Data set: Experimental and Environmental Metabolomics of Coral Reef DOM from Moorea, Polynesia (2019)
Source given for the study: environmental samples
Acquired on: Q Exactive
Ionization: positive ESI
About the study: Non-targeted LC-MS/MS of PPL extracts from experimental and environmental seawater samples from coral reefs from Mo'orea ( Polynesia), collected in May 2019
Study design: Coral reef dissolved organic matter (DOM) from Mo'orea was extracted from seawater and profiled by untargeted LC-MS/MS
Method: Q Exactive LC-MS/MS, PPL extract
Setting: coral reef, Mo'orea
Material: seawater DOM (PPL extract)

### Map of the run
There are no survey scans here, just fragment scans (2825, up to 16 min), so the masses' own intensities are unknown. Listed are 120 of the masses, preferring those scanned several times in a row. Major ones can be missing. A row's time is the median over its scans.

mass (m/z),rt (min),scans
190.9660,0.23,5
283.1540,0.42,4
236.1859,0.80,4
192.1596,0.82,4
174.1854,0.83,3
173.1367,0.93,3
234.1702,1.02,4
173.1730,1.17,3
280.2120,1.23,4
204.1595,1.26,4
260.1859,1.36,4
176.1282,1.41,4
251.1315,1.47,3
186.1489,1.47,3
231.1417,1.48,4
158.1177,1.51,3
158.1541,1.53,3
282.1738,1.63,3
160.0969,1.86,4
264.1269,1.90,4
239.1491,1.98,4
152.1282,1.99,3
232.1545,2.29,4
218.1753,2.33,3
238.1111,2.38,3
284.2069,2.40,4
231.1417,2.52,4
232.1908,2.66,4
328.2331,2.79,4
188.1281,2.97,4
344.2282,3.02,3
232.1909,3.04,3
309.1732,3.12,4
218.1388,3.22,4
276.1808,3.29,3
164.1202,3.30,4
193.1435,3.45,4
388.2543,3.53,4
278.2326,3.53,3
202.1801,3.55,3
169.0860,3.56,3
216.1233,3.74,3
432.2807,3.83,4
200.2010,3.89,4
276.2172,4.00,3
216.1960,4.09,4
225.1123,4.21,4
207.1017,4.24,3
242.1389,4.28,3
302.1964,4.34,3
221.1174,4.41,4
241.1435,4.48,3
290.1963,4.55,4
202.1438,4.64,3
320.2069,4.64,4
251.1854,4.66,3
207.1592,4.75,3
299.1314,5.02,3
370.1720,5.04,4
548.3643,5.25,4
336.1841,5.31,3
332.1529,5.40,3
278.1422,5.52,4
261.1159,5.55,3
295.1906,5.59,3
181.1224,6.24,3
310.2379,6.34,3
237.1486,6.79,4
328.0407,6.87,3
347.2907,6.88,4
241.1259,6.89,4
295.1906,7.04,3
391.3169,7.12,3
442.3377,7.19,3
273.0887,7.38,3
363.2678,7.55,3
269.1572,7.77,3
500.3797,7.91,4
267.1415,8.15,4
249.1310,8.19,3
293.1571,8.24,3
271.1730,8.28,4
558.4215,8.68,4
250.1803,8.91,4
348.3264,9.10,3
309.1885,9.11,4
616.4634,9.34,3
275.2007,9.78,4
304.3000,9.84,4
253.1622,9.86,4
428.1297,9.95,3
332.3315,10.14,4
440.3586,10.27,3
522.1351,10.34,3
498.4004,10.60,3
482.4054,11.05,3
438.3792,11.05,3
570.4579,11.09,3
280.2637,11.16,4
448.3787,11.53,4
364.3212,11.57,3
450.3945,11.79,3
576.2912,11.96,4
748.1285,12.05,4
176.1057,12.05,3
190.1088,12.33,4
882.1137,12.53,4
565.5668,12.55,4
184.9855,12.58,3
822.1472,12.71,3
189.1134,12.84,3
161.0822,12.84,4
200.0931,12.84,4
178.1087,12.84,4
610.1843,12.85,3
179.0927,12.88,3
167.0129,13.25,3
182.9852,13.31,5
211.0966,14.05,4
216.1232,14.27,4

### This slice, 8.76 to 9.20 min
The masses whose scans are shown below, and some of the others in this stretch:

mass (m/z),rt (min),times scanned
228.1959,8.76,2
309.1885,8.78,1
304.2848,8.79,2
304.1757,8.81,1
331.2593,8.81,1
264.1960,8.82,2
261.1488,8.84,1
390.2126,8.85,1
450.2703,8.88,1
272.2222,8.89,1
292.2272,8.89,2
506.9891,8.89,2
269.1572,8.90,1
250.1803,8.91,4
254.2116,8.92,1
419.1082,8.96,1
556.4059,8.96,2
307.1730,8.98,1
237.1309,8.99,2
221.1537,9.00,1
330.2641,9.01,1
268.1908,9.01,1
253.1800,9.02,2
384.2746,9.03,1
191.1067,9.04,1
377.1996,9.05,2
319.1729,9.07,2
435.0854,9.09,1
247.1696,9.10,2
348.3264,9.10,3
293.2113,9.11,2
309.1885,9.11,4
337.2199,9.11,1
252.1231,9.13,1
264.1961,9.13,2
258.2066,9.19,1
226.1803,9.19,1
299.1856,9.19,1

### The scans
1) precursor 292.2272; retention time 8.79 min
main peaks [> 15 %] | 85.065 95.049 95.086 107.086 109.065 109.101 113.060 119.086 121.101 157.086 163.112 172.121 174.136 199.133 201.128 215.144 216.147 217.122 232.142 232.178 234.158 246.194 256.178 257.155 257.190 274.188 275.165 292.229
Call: Tentative composition C18H30NO2+.
Peak formulas, by exact mass:
m/z 85.065 C5H9O+
m/z 95.049 C6H7O+
m/z 95.086 C7H11+
m/z 107.086 C8H11+
m/z 109.065 C7H9O+
m/z 109.101 C8H13+
m/z 113.060 C6H9O2+
m/z 119.086 C9H11+
m/z 163.112 C11H15O+
m/z 215.144 C15H19O+
m/z 257.190 C18H25O+ (loss of H2O + NH3)
m/z 292.229 precursor

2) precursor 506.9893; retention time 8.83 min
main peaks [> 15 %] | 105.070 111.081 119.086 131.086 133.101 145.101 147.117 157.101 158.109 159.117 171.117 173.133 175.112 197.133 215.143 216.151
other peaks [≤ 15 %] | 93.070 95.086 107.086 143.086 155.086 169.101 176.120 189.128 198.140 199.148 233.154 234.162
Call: Fragments with one fitting formula: 173.133 C13H17+, 171.117 C13H15+, 169.101 C13H13+, 159.117 C12H15+, 157.101 C12H13+, 155.086 C12H11+, 147.117 C11H15+, 145.101 C11H13+, 143.086 C11H11+, 133.101 C10H13+, 131.086 C10H11+, 119.086 C9H11+, 111.081 C7H11O+, 107.086 C8H11+, 105.070 C8H9+, 95.086 C7H11+, 93.070 C7H9+. No confident formula. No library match.

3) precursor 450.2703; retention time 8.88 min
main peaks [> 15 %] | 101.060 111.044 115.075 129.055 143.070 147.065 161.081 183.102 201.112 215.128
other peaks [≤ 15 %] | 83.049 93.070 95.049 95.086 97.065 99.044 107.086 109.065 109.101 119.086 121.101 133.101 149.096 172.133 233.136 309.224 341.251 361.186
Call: Likely formula C21H36O9 ([M+NH4]+, ion C21H40NO9+).
Peak formulas, by exact mass:
m/z 83.049 C5H7O+
m/z 93.070 C7H9+
m/z 95.049 C6H7O+
m/z 95.086 C7H11+
m/z 97.065 C6H9O+
m/z 99.044 C5H7O2+
m/z 101.060 C5H9O2+
m/z 107.086 C8H11+
m/z 109.065 C7H9O+
m/z 109.101 C8H13+
m/z 111.044 C6H7O2+
m/z 115.075 C6H11O2+
m/z 119.086 C9H11+
m/z 129.055 C6H9O3+
m/z 133.101 C10H13+
m/z 143.070 C7H11O3+
m/z 147.065 C6H11O4+
m/z 149.096 C10H13O+
m/z 161.081 C7H13O4+
m/z 172.133 C9H18NO2+
m/z 183.102 C10H15O3+
m/z 201.112 C10H17O4+
m/z 215.128 C11H19O4+
m/z 361.186 C17H29O8+ (loss of C4H11NO)

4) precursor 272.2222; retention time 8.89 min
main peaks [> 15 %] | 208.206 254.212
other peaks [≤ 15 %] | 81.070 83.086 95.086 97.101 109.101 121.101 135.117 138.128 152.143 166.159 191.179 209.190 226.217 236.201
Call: Likely formula C15H29NO3 ([M+H]+, ion C15H30NO3+).
Ranked candidates for C15H29NO3 [M+H]+:
15-amino-15-oxopentadecanoic acid, NC(=O)CCCCCCCCCCCCCC(=O)O (in silico), p=0.16
something else, p=0.84
Peak formulas, by exact mass:
m/z 81.070 C6H9+
m/z 83.086 C6H11+
m/z 95.086 C7H11+
m/z 97.101 C7H13+
m/z 109.101 C8H13+
m/z 135.117 C10H15+
m/z 138.128 C9H16N+
m/z 152.143 C10H18N+
m/z 166.159 C11H20N+
m/z 191.179 C14H23+
m/z 208.206 C14H26N+ (loss of CH2O2 + H2O)
m/z 209.190 C14H25O+ (loss of CH5NO2)
m/z 226.217 C14H28NO+ (loss of CH2O2)
m/z 236.201 C15H26NO+ (loss of 2 H2O)
m/z 254.212 C15H28NO2+ (loss of H2O)

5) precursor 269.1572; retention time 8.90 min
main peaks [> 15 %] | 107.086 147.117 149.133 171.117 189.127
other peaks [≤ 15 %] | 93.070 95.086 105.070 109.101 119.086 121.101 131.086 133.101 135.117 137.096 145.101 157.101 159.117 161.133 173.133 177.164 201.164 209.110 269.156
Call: Likely formula C15H24O2S ([M+H]+, ion C15H25O2S+).
Peak formulas, by exact mass:
m/z 93.070 C7H9+
m/z 95.086 C7H11+
m/z 105.070 C8H9+
m/z 107.086 C8H11+
m/z 109.101 C8H13+
m/z 119.086 C9H11+
m/z 131.086 C10H11+
m/z 133.101 C10H13+
m/z 135.117 C10H15+
m/z 137.096 C9H13O+
m/z 145.101 C11H13+
m/z 147.117 C11H15+
m/z 149.133 C11H17+
m/z 157.101 C12H13+
m/z 159.117 C12H15+
m/z 161.133 C12H17+
m/z 171.117 C13H15+
m/z 173.133 C13H17+
m/z 177.164 C13H21+ (loss of C2H4O2S)
m/z 189.127 C13H17O+
m/z 201.164 C15H21+
m/z 269.156 precursor

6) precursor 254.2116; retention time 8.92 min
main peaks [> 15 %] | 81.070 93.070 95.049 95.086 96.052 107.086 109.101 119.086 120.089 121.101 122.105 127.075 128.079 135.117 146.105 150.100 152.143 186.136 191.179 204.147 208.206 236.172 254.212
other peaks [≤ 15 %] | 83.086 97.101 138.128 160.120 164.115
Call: The ion is C15H28NO2+.
Peak formulas, by exact mass:
m/z 81.070 C6H9+
m/z 83.086 C6H11+
m/z 93.070 C7H9+
m/z 95.049 C6H7O+
m/z 95.086 C7H11+
m/z 97.101 C7H13+
m/z 107.086 C8H11+
m/z 109.101 C8H13+
m/z 119.086 C9H11+
m/z 127.075 C7H11O2+
m/z 135.117 C10H15+
m/z 138.128 C9H16N+
m/z 152.143 C10H18N+
m/z 191.179 C14H23+ (loss of CH5NO2)
m/z 208.206 C14H26N+ (loss of CH2O2)
m/z 254.212 precursor

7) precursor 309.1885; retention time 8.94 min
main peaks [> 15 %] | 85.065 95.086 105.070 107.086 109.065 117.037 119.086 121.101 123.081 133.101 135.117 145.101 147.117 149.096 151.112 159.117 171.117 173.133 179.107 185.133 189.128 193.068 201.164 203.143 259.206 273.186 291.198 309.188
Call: Fragments with one fitting formula: 173.133 C13H17+, 159.117 C12H15+, 151.112 C10H15O+, 149.096 C10H13O+, 147.117 C11H15+, 145.101 C11H13+, 135.117 C10H15+, 133.101 C10H13+, 119.086 C9H11+, 109.065 C7H9O+, 107.086 C8H11+, 105.070 C8H9+, 95.086 C7H11+, 85.065 C5H9O+. Candidate ion formulas, none certain: C18H29O2S+, score 0.31. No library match.

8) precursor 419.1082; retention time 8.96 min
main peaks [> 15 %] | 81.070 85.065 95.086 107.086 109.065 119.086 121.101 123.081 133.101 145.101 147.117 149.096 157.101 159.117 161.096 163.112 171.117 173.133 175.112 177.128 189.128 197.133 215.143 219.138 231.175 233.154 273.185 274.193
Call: Fragments with one fitting formula: 173.133 C13H17+, 171.117 C13H15+, 163.112 C11H15O+, 159.117 C12H15+, 157.101 C12H13+, 149.096 C10H13O+, 147.117 C11H15+, 145.101 C11H13+, 133.101 C10H13+, 119.086 C9H11+, 109.065 C7H9O+, 107.086 C8H11+, 95.086 C7H11+, 85.065 C5H9O+, 81.070 C6H9+. Candidate ion formulas, none certain: C19H19N2O9+, score 0.11. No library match.

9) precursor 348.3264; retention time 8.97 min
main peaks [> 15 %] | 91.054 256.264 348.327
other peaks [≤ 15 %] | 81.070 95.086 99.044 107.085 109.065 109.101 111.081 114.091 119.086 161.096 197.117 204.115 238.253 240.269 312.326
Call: Likely formula C23H42NO ([M]+, ion C23H42NO+). Class: Benzene and substituted derivatives.
Peak formulas, by exact mass:
m/z 81.070 C6H9+
m/z 91.054 C7H7+
m/z 95.086 C7H11+
m/z 107.085 C8H11+
m/z 109.065 C7H9O+
m/z 109.101 C8H13+
m/z 111.081 C7H11O+
m/z 114.091 C6H12NO+
m/z 119.086 C9H11+
m/z 161.096 C11H13O+
m/z 238.253 C16H32N+
m/z 240.269 C16H34N+
m/z 256.264 C16H34NO+ (loss of C7H8)
m/z 348.327 precursor

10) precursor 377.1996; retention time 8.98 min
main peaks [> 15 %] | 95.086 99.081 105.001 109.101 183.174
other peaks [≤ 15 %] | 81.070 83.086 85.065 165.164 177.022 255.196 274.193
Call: Fragments with one fitting formula: 165.164 C12H21+, 109.101 C8H13+, 99.081 C6H11O+, 95.086 C7H11+, 83.086 C6H11+, 81.070 C6H9+. Candidate ion formulas, none certain: C18H33O6S+, score 0.34. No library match.

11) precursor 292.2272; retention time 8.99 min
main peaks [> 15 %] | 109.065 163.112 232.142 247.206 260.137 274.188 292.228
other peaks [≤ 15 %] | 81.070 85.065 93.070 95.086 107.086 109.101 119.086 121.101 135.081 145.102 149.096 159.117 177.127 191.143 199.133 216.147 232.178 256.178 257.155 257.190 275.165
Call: The ion is C18H30NO2+.
Peak formulas, by exact mass:
m/z 81.070 C6H9+
m/z 85.065 C5H9O+
m/z 93.070 C7H9+
m/z 95.086 C7H11+
m/z 107.086 C8H11+
m/z 109.065 C7H9O+
m/z 109.101 C8H13+
m/z 119.086 C9H11+
m/z 135.081 C9H11O+
m/z 145.102 C11H13+
m/z 149.096 C10H13O+
m/z 159.117 C12H15+
m/z 163.112 C11H15O+
m/z 177.127 C12H17O+
m/z 191.143 C13H19O+
m/z 247.206 C17H27O+ (loss of CH3NO)
m/z 257.190 C18H25O+ (loss of H2O + NH3)
m/z 292.228 precursor

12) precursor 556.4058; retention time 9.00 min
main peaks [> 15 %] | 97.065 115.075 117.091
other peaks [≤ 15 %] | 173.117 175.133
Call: Likely formula C27H54O10 ([M+NH4]+, ion C27H58NO10+).
Peak formulas, by exact mass:
m/z 97.065 C6H9O+
m/z 115.075 C6H11O2+
m/z 117.091 C6H13O2+
m/z 173.117 C9H17O3+
m/z 175.133 C9H19O3+

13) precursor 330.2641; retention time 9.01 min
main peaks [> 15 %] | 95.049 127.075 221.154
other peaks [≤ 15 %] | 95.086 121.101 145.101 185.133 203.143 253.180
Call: Likely formula C18H32O4 ([M+NH4]+, ion C18H36NO4+).
Peak formulas, by exact mass:
m/z 95.049 C6H7O+
m/z 95.086 C7H11+
m/z 127.075 C7H11O2+
m/z 145.101 C11H13+
m/z 253.180 C15H25O3+

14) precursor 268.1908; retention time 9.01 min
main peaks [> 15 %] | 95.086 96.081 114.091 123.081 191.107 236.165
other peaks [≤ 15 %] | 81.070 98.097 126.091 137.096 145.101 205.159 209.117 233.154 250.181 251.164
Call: The ion is C15H26NO3+.
Peak formulas, by exact mass:
m/z 81.070 C6H9+
m/z 95.086 C7H11+
m/z 96.081 C6H10N+
m/z 98.097 C6H12N+
m/z 114.091 C6H12NO+
m/z 126.091 C7H12NO+
m/z 137.096 C9H13O+
m/z 145.101 C11H13+
m/z 191.107 C12H15O2+
m/z 205.159 C14H21O+ (loss of CH5NO2)
m/z 209.117 C12H17O3+ (loss of C3H9N)
m/z 233.154 C15H21O2+ (loss of H2O + NH3)
m/z 236.165 C14H22NO2+ (loss of CH4O)
m/z 250.181 C15H24NO2+ (loss of H2O)
m/z 251.164 C15H23O3+ (loss of NH3)

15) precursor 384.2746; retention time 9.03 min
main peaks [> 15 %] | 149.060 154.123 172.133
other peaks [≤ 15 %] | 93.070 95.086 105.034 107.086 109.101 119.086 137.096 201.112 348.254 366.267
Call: Likely formula C21H37NO5 ([M+H]+, ion C21H38NO5+).
Peak formulas, by exact mass:
m/z 93.070 C7H9+
m/z 95.086 C7H11+
m/z 105.034 C7H5O+
m/z 107.086 C8H11+
m/z 109.101 C8H13+
m/z 119.086 C9H11+
m/z 137.096 C9H13O+
m/z 149.060 C9H9O2+
m/z 154.123 C9H16NO+
m/z 172.133 C9H18NO2+
m/z 201.112 C10H17O4+
m/z 348.254 C21H34NO3+ (loss of 2 H2O)

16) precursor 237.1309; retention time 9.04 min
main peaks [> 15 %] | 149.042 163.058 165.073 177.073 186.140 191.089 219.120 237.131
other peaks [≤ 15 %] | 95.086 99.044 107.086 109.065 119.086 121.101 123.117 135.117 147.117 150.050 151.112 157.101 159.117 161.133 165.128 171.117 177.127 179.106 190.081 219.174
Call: The ion is C14H21OS+.
Peak formulas, by exact mass:
m/z 95.086 C7H11+
m/z 107.086 C8H11+
m/z 109.065 C7H9O+
m/z 119.086 C9H11+
m/z 123.117 C9H15+
m/z 135.117 C10H15+
m/z 147.117 C11H15+ (loss of C3H6OS)
m/z 149.042 C9H9S+ (loss of C5H12O)
m/z 150.050 C9H10S+•
m/z 151.112 C10H15O+ (loss of C4H6S)
m/z 157.101 C12H13+
m/z 159.117 C12H15+ (loss of C2H6OS)
m/z 161.133 C12H17+ (loss of C2H4OS)
m/z 163.058 C10H11S+ (loss of C4H10O)
m/z 165.073 C10H13S+ (loss of C4H8O)
m/z 165.128 C11H17O+ (loss of C3H4S)
m/z 171.117 C13H15+
m/z 177.073 C11H13S+ (loss of C3H8O)
m/z 177.127 C12H17O+ (loss of C2H4S)
m/z 186.140 C14H18+•
m/z 190.081 C12H14S+•
m/z 191.089 C12H15S+ (loss of C2H6O)
m/z 219.120 C14H19S+ (loss of H2O)
m/z 237.131 precursor

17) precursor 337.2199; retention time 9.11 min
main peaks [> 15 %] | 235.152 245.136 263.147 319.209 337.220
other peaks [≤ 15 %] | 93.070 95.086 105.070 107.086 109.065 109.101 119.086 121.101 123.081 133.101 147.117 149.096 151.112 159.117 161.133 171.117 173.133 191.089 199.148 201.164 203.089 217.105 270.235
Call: Formula only (level 4): ion C20H33O2S+; adduct uncertain.
Peak formulas, by exact mass:
m/z 93.070 C7H9+
m/z 95.086 C7H11+
m/z 105.070 C8H9+
m/z 107.086 C8H11+
m/z 109.065 C7H9O+
m/z 109.101 C8H13+
m/z 119.086 C9H11+
m/z 133.101 C10H13+
m/z 147.117 C11H15+
m/z 149.096 C10H13O+
m/z 151.112 C10H15O+
m/z 159.117 C12H15+
m/z 161.133 C12H17+
m/z 171.117 C13H15+
m/z 173.133 C13H17+
m/z 191.089 C12H15S+
m/z 199.148 C15H19+
m/z 201.164 C15H21+
m/z 235.152 C15H23S+
m/z 263.147 C16H23OS+ (loss of C4H10O)
m/z 319.209 C20H31OS+ (loss of H2O)
m/z 337.220 precursor

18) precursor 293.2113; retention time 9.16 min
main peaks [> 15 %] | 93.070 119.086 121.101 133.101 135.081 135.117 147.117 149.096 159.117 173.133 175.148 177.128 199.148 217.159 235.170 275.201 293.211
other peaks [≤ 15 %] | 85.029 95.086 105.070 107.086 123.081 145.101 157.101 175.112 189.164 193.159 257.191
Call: The ion is C18H29O3+.
Peak formulas, by exact mass:
m/z 85.029 C4H5O2+
m/z 93.070 C7H9+
m/z 95.086 C7H11+
m/z 105.070 C8H9+
m/z 107.086 C8H11+
m/z 119.086 C9H11+
m/z 133.101 C10H13+
m/z 135.081 C9H11O+
m/z 135.117 C10H15+
m/z 145.101 C11H13+
m/z 147.117 C11H15+
m/z 149.096 C10H13O+
m/z 157.101 C12H13+
m/z 159.117 C12H15+
m/z 173.133 C13H17+
m/z 175.112 C12H15O+
m/z 175.148 C13H19+
m/z 177.128 C12H17O+
m/z 189.164 C14H21+
m/z 193.159 C13H21O+
m/z 199.148 C15H19+
m/z 217.159 C15H21O+ (loss of C3H8O2)
m/z 235.170 C15H23O2+ (loss of C3H6O)
m/z 257.191 C18H25O+ (loss of 2 H2O)
m/z 275.201 C18H27O2+ (loss of H2O)
m/z 293.211 precursor

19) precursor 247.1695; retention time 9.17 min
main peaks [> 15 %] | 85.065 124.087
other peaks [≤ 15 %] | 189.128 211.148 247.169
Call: The ion is C16H23O2+.
Peak formulas, by exact mass:
m/z 85.065 C5H9O+
m/z 189.128 C13H17O+ (loss of C3H6O)
m/z 211.148 C16H19+ (loss of 2 H2O)
m/z 247.169 precursor

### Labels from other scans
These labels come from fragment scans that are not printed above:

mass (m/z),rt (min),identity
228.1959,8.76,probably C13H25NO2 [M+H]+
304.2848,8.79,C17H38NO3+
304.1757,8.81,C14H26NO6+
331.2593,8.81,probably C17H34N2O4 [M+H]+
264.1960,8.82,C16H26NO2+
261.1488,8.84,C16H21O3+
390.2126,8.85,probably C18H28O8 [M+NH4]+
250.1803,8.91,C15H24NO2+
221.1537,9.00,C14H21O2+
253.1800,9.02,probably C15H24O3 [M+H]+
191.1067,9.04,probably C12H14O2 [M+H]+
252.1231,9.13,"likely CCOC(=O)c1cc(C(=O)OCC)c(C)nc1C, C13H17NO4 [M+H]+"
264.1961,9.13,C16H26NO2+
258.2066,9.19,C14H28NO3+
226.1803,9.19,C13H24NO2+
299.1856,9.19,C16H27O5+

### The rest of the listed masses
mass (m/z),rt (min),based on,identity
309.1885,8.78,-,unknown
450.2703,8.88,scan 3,probably C21H36O9 [M+NH4]+
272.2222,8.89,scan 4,probably C15H29NO3 [M+H]+
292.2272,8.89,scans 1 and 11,tentatively C18H30NO2+
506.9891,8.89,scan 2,unknown
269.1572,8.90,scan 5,probably C15H24O2S [M+H]+
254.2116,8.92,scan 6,C15H28NO2+
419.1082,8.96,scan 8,unknown
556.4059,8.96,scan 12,probably C27H54O10 [M+NH4]+
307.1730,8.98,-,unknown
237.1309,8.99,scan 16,C14H21OS+
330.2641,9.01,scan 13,probably C18H32O4 [M+NH4]+
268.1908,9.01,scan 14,C15H26NO3+
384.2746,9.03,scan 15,probably C21H37NO5 [M+H]+
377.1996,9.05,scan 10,unknown
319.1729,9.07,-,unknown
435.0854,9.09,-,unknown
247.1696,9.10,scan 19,C16H23O2+
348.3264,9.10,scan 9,probably C23H42NO [M]+
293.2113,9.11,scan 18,C18H29O3+
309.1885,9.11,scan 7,unknown
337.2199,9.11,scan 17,C20H33O2S+